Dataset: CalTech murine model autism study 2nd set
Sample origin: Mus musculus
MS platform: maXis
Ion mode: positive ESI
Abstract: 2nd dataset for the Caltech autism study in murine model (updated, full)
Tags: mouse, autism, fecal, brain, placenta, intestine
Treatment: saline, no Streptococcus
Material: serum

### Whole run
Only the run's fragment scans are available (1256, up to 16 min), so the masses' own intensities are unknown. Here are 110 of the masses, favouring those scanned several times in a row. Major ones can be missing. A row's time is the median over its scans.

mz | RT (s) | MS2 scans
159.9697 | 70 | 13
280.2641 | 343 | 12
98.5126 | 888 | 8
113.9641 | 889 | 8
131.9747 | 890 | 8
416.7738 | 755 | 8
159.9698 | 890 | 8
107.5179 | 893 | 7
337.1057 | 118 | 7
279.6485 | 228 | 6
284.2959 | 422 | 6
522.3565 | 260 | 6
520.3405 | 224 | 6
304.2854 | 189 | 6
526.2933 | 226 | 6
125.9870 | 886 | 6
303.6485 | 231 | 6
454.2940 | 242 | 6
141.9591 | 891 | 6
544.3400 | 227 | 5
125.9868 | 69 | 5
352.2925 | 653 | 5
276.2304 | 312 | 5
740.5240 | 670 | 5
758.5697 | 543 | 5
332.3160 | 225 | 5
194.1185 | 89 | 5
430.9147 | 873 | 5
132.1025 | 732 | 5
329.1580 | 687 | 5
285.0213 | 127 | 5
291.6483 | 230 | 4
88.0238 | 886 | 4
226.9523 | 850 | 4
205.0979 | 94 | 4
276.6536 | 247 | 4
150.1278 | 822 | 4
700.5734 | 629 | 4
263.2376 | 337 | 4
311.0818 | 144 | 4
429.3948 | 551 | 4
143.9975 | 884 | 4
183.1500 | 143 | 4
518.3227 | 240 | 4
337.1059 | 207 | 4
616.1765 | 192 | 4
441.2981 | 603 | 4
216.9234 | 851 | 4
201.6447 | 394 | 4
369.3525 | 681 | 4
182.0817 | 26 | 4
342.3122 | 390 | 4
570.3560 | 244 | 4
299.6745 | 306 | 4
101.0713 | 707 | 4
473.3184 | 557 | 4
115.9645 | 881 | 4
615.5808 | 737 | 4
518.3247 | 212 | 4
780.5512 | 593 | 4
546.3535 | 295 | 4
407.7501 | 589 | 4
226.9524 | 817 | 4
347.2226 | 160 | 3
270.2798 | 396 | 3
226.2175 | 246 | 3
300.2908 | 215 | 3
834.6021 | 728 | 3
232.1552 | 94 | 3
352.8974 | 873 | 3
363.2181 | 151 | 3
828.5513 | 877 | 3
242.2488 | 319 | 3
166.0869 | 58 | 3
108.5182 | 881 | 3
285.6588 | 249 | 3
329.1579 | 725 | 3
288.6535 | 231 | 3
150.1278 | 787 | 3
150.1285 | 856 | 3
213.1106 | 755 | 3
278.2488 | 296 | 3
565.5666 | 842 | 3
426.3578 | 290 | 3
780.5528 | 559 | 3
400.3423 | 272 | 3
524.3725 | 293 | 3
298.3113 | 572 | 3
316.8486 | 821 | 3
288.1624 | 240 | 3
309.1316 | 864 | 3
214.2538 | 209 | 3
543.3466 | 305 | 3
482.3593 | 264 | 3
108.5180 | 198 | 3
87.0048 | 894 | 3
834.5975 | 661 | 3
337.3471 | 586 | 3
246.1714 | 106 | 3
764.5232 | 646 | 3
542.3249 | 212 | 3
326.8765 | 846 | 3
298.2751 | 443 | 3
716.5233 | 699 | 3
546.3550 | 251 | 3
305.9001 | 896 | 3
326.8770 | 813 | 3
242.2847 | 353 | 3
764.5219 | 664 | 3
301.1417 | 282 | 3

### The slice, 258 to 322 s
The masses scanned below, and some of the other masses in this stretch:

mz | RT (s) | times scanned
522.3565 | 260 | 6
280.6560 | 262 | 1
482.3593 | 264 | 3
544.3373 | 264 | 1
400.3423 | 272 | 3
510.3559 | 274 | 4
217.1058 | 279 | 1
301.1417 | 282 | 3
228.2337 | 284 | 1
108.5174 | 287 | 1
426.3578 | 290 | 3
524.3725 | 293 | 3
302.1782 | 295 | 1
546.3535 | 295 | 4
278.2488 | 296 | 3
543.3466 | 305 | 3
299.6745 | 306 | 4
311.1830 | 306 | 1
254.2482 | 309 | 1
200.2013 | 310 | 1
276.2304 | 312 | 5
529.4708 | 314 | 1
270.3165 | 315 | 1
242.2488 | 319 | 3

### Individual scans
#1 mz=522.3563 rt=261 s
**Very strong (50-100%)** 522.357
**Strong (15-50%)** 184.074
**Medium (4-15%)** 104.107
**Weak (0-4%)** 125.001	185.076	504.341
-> Level 3: LPC 18:1 | C26H52NO7P | [M+H]+. The chain is known only by its carbons and double bonds.
Peak assignments:
104.107 = C5H14NO+
184.074 = C5H15NO4P+
522.357 = C26H53NO7P+ precursor

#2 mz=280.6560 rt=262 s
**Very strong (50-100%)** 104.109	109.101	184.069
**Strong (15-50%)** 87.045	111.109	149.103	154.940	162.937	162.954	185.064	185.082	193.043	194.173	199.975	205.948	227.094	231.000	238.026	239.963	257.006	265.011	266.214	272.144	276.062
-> Not annotated.

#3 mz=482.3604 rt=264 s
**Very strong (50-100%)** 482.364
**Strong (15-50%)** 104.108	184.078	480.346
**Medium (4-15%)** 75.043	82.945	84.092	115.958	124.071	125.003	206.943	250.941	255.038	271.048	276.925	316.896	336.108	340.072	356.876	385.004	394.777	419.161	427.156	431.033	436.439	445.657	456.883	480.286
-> Best ion formula, uncertain: C29H49NNaO3+. This ion alone may not settle the call.

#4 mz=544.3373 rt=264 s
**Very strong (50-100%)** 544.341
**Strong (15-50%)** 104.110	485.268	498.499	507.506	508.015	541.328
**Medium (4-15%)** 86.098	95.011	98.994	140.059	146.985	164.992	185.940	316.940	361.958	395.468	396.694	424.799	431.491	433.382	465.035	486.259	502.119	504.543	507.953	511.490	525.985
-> Elutes with scan 1, and together they fit one molecule, C26H52NO7P, as [M+H]+ there and [M+Na]+ here. That would make the ion C26H52NNaO7P+.

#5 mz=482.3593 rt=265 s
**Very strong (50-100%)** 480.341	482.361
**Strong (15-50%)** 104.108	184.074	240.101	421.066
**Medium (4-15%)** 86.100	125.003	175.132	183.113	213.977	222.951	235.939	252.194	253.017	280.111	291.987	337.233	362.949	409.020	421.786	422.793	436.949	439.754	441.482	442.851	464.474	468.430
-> Best ion formula, uncertain: C29H49NNaO3+. This ion alone may not settle the call.

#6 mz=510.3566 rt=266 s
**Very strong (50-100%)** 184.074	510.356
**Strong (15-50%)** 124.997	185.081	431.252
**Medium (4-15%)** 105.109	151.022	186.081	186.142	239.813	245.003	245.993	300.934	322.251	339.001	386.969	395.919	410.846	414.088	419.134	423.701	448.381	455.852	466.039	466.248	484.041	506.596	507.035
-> Likely formula C25H52NO7P ([M+H]+, ion C25H53NO7P+).

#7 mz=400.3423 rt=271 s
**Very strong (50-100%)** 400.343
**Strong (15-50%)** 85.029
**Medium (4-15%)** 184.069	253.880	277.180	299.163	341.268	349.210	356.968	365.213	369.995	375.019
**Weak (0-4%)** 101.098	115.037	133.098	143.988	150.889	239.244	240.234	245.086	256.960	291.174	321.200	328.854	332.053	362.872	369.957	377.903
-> Ion formula C23H46NO4+; adduct and structure open.

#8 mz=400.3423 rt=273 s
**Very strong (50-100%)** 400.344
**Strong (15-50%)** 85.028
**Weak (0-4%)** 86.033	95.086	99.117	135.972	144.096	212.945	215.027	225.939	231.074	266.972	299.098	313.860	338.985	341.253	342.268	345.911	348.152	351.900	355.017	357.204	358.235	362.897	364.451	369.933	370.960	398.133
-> Best ion formula, uncertain: C23H46NO4+.

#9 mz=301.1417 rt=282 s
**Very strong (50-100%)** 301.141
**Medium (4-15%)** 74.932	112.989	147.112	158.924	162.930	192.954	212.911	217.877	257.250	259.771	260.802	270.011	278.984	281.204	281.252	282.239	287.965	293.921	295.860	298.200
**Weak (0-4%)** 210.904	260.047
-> Best ion formula, uncertain: C16H22NaO4+. This scan alone may not settle the call.

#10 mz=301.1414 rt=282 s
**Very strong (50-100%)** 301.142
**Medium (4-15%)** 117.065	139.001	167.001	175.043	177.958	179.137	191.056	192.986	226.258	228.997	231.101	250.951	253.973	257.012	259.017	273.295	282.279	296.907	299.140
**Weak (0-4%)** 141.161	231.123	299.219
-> Best ion formula, uncertain: C16H22NaO4+. This scan alone may not settle the call.

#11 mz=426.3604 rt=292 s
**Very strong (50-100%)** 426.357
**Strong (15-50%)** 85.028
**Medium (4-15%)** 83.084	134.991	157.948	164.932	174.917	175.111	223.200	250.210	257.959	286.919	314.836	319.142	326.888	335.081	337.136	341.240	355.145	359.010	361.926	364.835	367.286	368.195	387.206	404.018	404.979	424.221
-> Best ion formula, uncertain: C25H48NO4+. This scan alone may not settle the call.

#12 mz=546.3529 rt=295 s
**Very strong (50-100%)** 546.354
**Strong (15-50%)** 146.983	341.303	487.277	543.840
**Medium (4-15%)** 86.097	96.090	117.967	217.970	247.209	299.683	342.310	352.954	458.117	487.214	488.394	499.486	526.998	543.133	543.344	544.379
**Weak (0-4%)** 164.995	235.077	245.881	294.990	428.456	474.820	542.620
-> Best ion formula, uncertain: C26H54NNaO7P+.

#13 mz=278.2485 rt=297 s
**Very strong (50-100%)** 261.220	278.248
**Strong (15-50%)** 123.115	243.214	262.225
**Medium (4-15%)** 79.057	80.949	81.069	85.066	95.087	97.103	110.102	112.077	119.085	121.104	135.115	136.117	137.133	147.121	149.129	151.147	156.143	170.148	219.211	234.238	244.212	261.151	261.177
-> Best ion formula, uncertain: C18H32NO+.

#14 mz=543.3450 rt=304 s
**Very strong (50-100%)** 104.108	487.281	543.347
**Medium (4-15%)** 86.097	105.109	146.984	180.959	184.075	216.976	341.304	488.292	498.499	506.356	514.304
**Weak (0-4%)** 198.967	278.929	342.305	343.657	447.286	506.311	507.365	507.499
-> Mass differences fit C4H8 to 487.281.

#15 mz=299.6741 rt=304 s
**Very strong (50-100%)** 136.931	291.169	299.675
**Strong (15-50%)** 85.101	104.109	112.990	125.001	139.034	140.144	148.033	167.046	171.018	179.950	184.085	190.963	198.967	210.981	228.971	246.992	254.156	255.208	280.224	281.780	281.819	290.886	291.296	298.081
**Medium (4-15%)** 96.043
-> Not annotated.

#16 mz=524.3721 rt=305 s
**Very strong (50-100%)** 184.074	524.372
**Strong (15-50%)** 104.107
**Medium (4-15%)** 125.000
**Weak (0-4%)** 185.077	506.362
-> Fragments are those of a lysophosphatidylcholine. Mass fits LPC 18:0, C26H54NO7P, as [M+H]+.
Peak assignments:
104.107 = C5H14NO+
125.000 = C2H6O4P+
184.074 = C5H15NO4P+
506.362 = C26H53NO6P+ loss of H2O
524.372 = C26H55NO7P+ precursor

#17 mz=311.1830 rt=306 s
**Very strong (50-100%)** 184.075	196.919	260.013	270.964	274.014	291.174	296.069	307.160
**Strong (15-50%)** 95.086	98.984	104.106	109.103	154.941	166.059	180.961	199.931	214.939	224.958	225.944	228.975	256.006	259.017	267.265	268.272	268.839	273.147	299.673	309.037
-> No confident match or formula.

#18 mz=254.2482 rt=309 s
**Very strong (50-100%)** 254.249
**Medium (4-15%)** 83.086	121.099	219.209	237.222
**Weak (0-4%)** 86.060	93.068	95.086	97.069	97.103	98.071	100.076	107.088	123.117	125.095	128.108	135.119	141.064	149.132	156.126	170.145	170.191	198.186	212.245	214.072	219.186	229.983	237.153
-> Likely formula C16H31NO ([M+H]+, ion C16H32NO+).

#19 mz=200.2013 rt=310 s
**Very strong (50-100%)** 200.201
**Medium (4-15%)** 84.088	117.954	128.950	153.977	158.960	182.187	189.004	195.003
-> Best ion formula, uncertain: C12H26NO+.

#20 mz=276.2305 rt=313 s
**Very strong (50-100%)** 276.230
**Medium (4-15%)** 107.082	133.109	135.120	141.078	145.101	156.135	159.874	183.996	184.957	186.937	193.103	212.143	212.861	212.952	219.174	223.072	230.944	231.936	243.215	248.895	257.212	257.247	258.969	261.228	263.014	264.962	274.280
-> Elutes with scan 18, and together they fit one molecule, C16H31NO, as [M+H]+ there and [M+Na]+ here. The ion is then C16H31NNaO+.

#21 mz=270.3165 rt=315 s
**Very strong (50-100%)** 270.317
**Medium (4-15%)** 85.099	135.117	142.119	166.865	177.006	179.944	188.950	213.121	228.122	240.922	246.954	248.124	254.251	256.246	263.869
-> Best ion formula, uncertain: C18H40N+. This scan alone may not settle the call.

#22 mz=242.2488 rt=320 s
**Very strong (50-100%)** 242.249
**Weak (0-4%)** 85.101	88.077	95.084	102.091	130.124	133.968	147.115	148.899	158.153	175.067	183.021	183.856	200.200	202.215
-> Likely formula C15H31NO ([M+H]+, ion C15H32NO+). (p = 0.75).
Chance of each structure for C15H31NO [M+H]+:
N-propyldodecanamide, CCCCCCCCCCCC(=O)NCCC 0.39
N-tridecylacetamide, CCCCCCCCCCCCCNC(C)=O 0.06
7-methyl-N-(4-methylpentyl)octanamide, CC(C)CCCCCC(=O)NCCCC(C)C 0.06
N-dodecylpropanamide, CCCCCCCCCCCCNC(=O)CC 0.03
something else 0.46
Peak assignments:
85.101 = C6H13+ loss of C9H19NO
88.077 = C4H10NO+ loss of C11H22
102.091 = C5H12NO+ loss of C10H20
130.124 = C7H16NO+ loss of C8H16
158.153 = C9H20NO+ loss of C6H12
200.200 = C12H26NO+ loss of C3H6
202.215 = C12H28NO+ loss of C3H4
242.249 = C15H32NO+ precursor

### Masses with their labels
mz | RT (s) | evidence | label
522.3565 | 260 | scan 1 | LPC 18:1, C26H52NO7P [M+H]+
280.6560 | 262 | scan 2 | unlabelled
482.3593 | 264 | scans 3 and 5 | tentatively C29H49NNaO3+
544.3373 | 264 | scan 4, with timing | probably [M+Na]+ of the molecule that gives 522.3565 (LPC 18:1)
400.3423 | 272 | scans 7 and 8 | probably C23H46NO4+
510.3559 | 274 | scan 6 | probably C25H52NO7P [M+H]+
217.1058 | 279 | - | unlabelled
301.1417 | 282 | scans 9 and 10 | tentatively C16H22NaO4+
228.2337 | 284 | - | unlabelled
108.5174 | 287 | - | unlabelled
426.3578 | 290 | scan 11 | tentatively C25H48NO4+
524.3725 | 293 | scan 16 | LPC 18:0, C26H54NO7P [M+H]+
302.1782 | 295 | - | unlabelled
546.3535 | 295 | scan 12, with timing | probably [M+Na]+ of the molecule that gives 524.3725 (LPC 18:0)
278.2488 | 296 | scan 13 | tentatively C18H32NO+
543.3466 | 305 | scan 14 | unlabelled
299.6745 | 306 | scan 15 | unlabelled
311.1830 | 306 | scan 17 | unlabelled
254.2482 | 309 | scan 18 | probably C16H31NO [M+H]+
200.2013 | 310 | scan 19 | tentatively C12H26NO+
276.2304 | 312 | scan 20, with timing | probably [M+Na]+ of the molecule that gives 254.2482 (C16H31NO)
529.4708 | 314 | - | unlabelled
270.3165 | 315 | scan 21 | tentatively C18H40N+
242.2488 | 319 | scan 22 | probably C15H31NO [M+H]+

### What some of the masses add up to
- At 260 s, 2 masses probably come from one molecule, LPC 18:1 (C26H52NO7P): 522.3565 [M+H]+ and 544.3373 [M+Na]+.
- At 293 s, 2 masses probably come from one molecule, LPC 18:0 (C26H54NO7P): 524.3725 [M+H]+ and 546.3535 [M+Na]+.
- At 309 s, 2 masses probably come from one molecule, C16H31NO: 254.2482 [M+H]+ and 276.2304 [M+Na]+.